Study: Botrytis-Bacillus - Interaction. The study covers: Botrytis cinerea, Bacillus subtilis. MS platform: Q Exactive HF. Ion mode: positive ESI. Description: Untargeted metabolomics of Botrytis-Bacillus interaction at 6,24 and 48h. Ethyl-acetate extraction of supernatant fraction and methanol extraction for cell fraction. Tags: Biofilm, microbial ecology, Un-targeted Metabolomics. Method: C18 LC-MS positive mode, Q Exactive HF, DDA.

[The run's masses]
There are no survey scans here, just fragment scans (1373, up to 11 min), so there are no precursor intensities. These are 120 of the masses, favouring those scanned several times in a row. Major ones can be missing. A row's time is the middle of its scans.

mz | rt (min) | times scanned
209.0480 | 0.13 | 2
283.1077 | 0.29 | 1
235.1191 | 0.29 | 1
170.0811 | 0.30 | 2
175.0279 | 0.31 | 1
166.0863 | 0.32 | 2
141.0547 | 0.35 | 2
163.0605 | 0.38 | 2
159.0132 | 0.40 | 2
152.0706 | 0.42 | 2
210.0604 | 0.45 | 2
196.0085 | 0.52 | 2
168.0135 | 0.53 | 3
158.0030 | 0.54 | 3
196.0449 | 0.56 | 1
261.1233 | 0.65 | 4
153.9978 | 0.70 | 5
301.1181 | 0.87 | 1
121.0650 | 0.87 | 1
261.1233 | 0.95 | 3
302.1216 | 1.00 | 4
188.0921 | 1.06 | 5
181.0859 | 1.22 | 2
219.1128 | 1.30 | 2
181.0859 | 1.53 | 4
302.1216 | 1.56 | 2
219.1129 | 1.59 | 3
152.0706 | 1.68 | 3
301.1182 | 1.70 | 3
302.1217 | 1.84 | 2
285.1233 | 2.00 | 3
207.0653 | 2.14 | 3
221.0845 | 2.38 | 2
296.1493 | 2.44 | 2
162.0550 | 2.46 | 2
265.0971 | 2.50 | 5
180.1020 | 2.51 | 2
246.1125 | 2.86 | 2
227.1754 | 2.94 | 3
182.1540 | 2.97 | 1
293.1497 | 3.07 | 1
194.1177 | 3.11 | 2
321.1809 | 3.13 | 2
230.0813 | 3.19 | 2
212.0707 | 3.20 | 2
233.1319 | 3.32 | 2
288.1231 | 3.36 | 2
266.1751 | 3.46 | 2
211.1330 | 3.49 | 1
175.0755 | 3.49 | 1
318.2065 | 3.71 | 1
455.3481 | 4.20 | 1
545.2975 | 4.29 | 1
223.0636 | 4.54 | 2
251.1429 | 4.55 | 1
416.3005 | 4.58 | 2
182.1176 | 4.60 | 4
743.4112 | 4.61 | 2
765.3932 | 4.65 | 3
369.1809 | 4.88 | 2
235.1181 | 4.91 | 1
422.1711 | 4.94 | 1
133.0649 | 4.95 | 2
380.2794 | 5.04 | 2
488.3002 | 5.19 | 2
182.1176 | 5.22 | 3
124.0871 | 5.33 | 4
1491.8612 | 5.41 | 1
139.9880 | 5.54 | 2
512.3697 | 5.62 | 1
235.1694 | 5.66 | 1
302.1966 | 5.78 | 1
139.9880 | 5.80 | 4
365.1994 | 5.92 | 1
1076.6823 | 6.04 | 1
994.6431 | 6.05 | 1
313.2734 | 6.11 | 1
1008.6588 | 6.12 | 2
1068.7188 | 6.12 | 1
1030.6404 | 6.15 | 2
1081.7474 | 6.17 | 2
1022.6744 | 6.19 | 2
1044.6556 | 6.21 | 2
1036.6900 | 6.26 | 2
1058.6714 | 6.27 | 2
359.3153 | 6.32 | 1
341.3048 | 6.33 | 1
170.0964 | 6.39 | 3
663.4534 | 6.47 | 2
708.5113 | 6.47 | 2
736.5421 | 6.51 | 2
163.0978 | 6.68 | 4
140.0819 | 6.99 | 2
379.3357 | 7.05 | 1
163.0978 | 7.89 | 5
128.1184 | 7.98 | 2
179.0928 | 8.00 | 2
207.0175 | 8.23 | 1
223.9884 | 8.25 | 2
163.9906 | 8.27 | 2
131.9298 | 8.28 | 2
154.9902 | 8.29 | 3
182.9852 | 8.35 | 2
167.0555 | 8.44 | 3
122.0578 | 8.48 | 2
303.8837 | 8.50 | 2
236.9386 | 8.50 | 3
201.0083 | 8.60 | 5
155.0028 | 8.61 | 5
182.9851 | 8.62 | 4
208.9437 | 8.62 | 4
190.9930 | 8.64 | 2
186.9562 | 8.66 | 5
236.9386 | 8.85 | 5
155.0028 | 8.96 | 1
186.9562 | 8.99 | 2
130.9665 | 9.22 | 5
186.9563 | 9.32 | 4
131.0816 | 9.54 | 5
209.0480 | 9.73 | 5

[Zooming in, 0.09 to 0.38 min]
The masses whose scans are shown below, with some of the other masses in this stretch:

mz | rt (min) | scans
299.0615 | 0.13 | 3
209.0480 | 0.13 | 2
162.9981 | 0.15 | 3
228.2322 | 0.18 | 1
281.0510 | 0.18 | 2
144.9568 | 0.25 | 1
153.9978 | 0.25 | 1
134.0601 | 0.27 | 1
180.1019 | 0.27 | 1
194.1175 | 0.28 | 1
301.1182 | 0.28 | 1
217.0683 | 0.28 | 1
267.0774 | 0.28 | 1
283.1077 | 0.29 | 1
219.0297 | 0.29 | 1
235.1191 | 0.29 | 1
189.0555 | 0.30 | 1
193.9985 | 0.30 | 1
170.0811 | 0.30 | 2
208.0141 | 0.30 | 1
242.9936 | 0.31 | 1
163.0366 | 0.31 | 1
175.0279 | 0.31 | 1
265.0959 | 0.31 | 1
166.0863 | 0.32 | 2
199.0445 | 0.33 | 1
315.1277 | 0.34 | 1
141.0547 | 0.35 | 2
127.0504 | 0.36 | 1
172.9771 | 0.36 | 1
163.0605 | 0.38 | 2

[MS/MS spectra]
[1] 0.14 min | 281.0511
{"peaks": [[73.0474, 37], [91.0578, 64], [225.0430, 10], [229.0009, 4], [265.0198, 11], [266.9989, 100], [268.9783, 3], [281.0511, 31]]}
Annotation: Reads as siloxane background ion. Confidence 0.95.

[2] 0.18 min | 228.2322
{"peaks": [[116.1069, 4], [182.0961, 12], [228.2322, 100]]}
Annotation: Tentative composition C14H30NO+. A better scan would help confirm this.

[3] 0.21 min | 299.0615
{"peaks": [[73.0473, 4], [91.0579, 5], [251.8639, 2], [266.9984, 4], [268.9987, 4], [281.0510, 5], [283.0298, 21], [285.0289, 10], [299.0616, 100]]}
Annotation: Reads as metal adduct ion. Confidence 0.52.

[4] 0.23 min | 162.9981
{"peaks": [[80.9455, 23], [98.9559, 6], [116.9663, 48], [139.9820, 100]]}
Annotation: Reads as inorganic or metal-containing ion. Confidence 0.80.

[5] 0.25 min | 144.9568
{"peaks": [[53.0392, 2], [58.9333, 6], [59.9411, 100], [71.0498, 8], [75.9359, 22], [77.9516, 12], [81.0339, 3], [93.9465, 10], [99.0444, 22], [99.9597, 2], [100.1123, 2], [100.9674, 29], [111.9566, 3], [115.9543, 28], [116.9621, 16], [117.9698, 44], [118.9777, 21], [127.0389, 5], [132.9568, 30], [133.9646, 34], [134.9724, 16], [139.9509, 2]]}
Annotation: Reads as inorganic or metal-containing ion. Confidence 0.80.

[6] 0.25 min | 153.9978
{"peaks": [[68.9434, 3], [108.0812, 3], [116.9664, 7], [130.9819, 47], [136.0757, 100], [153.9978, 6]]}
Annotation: Reads as inorganic or metal-containing ion. Confidence 0.80.

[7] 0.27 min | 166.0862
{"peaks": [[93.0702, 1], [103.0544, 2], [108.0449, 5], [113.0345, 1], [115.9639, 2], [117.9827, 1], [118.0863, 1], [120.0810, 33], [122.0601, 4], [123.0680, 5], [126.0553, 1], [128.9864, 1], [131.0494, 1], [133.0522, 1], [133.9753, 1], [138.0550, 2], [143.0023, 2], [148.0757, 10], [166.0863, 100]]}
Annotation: Losses from the precursor: H2O to 148.0757, CH2O2 to 120.0810. Likely Phenylalanine, NC(Cc1ccccc1)C(=O)O (C9H11NO2, [M+H]+). Confidence 0.73.
Possible structures for C9H11NO2 [M+H]+ (probability): Phenylalanine, NC(Cc1ccccc1)C(=O)O: 0.73; none of these: 0.27

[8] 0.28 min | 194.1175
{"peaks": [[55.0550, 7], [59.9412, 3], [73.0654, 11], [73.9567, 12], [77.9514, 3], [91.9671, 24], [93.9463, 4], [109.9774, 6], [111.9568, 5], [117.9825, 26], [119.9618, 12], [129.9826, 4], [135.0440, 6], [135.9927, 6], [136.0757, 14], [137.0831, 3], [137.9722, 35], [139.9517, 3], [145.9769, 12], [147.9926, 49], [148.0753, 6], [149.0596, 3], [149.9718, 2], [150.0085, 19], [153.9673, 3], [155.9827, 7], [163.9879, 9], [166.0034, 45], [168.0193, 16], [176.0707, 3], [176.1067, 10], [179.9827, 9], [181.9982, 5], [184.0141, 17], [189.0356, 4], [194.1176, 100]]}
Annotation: Losses from the precursor: H2O to 176.1067, C2H6O to 148.0753, C3H9N to 135.0440. Tentative composition C11H16NO2+. Much of the strong signal is not assigned to this ion.

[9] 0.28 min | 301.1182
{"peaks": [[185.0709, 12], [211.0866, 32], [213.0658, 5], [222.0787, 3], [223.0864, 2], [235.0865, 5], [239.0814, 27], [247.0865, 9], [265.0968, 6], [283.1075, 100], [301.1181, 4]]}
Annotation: Losses from the precursor: H2O to 283.1075. [M+H]+ of C16H16N2O4; best candidate, uncertain: 3,4,5-trihydroxy-1-(9H-pyrido[3,4-b]indol-1-yl)pentan-1-one, O=C(CC(O)C(O)CO)c1nccc2c1[nH]c1ccccc12. Confidence 0.64.
Possible structures for C16H16N2O4 [M+H]+ (probability): 3,4,5-trihydroxy-1-(9H-pyrido[3,4-b]indol-1-yl)pentan-1-one, O=C(CC(O)C(O)CO)c1nccc2c1[nH]c1ccccc12: 0.64; 3,4,5-trihydroxy-2-(9H-pyrido[3,4-b]indol-1-yl)pentanal, O=CC(c1nccc2c1[nH]c1ccccc12)C(O)C(O)CO: 0.03; none of these: 0.33

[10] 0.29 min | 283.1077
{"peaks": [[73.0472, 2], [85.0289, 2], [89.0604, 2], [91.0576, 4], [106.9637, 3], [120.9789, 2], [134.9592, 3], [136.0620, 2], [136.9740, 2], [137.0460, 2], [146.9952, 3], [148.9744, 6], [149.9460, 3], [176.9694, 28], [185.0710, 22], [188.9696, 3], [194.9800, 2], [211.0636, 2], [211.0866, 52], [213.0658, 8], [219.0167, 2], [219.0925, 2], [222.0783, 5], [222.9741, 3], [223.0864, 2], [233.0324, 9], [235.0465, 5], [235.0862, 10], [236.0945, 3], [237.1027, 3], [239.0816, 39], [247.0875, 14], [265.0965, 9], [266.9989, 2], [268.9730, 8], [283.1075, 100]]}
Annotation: Comes out with scan 9, and the two masses fit one molecule, C16H16N2O4, as [M+H]+ there and [M+H-H2O]+ here. That would make the ion C16H15N2O3+.

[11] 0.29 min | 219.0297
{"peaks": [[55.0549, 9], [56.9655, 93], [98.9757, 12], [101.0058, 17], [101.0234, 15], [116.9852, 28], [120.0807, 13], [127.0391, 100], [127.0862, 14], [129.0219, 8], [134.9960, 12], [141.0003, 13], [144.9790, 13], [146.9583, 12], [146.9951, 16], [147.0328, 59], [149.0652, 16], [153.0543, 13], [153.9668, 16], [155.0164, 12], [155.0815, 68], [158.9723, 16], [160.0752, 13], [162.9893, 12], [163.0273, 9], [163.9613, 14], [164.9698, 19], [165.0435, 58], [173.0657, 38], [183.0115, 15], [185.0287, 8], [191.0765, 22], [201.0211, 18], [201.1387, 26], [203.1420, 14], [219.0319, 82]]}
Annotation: No formula scored well. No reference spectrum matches.

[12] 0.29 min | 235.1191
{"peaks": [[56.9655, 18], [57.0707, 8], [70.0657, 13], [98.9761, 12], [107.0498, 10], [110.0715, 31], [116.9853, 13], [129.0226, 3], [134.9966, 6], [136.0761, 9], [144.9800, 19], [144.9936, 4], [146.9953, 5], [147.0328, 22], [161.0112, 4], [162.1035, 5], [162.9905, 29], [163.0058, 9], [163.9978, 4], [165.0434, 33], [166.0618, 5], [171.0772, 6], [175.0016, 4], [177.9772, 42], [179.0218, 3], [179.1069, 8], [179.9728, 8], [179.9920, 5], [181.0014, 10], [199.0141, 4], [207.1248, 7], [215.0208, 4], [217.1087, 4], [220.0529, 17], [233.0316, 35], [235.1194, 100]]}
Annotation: Losses from the precursor: CO to 207.1248. Tentative composition C11H15N4O2+. A better scan would help confirm this. Much of the strong signal is not assigned to this ion.

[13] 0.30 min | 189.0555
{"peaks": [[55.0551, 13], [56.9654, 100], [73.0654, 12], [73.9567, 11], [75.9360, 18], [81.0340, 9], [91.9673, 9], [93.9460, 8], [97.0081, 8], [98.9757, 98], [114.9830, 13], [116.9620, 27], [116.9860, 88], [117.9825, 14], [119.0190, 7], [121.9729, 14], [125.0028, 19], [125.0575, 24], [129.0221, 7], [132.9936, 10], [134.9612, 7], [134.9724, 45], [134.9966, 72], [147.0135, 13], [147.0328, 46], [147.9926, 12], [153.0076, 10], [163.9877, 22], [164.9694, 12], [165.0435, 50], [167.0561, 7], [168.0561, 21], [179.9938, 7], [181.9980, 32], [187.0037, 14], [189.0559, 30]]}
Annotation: Small ions: 81.0340 C5H5O+. No formula scored well. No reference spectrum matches.

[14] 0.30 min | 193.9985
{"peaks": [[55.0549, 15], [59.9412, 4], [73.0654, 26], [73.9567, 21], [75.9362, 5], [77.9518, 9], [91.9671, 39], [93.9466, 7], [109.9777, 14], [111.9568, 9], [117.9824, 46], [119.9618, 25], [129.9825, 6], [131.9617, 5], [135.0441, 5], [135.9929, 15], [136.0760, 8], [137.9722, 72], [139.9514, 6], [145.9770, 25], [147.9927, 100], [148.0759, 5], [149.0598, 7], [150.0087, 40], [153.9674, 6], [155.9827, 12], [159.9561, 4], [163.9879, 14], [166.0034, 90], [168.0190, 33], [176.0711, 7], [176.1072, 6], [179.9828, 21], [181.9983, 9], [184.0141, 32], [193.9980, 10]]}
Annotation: Losses from the precursor: CO to 166.0034, CH2O to 163.9879, CO2 to 150.0087, CH2O2 to 147.9927. Assigned ions: 179.9828 C6H4ClNNaO2+, 166.0034 C6H6ClNNaO+, 150.0087 C6H6ClNNa+, 147.9927 C6H4ClNNa+, 137.9722 C4H2ClNNaO+, 119.9618 C4ClNNa+. Tentative composition C7H6ClNNaO2+. Confidence 0.83.

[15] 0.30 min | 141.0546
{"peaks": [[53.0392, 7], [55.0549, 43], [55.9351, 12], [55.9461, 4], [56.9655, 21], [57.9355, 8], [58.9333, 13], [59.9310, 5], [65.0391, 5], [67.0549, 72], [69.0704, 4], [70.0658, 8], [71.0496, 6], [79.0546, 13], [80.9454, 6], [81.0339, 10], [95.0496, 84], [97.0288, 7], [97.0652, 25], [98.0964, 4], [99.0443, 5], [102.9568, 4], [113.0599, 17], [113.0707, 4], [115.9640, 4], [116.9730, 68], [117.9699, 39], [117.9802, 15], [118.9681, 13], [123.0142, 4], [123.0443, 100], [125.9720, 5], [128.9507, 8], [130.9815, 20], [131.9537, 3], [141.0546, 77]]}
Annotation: Losses from the precursor: H2O to 123.0443, CH2O2 to 95.0496, C2H2O3 to 67.0549, C3H2O3 to 55.0549. Assigned product ions: 123.0443 C7H7O2+, 95.0496 C6H7O+, 67.0549 C5H7+. Ion C7H9O3+, likely [M+H]+ of C7H8O3; structure open. Confidence 0.81.

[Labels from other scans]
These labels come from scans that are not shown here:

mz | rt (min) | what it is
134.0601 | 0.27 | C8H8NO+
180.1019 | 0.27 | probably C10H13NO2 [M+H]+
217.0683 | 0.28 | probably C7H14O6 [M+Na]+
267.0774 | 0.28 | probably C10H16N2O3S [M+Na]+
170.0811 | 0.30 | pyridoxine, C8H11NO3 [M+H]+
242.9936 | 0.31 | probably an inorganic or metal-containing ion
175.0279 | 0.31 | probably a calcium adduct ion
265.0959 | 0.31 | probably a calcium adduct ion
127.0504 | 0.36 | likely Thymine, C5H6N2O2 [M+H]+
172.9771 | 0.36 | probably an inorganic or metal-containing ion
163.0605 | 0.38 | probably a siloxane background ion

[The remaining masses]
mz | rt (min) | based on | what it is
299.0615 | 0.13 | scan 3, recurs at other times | probably a metal adduct ion (perhaps background, or a peak's tail)
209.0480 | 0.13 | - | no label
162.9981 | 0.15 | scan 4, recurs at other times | probably an inorganic or metal-containing ion (perhaps background, or a peak's tail)
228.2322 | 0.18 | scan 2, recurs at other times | tentatively C14H30NO+ (perhaps background, or a peak's tail)
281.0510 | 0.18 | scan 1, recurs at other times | probably a siloxane background ion (perhaps background, or a peak's tail)
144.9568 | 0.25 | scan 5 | probably an inorganic or metal-containing ion
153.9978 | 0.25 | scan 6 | probably an inorganic or metal-containing ion
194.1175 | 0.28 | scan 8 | tentatively C11H16NO2+ (the spectrum may be mixed)
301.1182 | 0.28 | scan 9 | tentatively 3,4,5-trihydroxy-1-(9H-pyrido[3,4-b]indol-1-yl)pentan-1-one, C16H16N2O4 [M+H]+
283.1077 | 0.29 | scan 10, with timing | probably [M+H-H2O]+ of the molecule that gives 301.1182 (C16H16N2O4)
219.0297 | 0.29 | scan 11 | no label
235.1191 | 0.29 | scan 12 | tentatively C11H15N4O2+ (the spectrum may be mixed)
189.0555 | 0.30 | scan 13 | no label
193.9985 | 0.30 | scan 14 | tentatively C7H6ClNNaO2+
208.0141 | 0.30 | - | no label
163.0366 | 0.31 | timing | probably [M+Na]+ of the molecule that gives 141.0547 (C7H8O3)
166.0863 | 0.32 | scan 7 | likely Phenylalanine, C9H11NO2 [M+H]+
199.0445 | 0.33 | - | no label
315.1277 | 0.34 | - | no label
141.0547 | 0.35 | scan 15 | probably C7H8O3 [M+H]+

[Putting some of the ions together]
- At 0.28 min, 2 masses probably come from one molecule, tentatively 3,4,5-trihydroxy-1-(9H-pyrido[3,4-b]indol-1-yl)pentan-1-one (C16H16N2O4): 301.1182 [M+H]+ and 283.1077 [M+H-H2O]+.
- At 0.35 min, 2 masses probably come from one molecule, C7H8O3: 141.0547 [M+H]+ and 163.0366 [M+Na]+.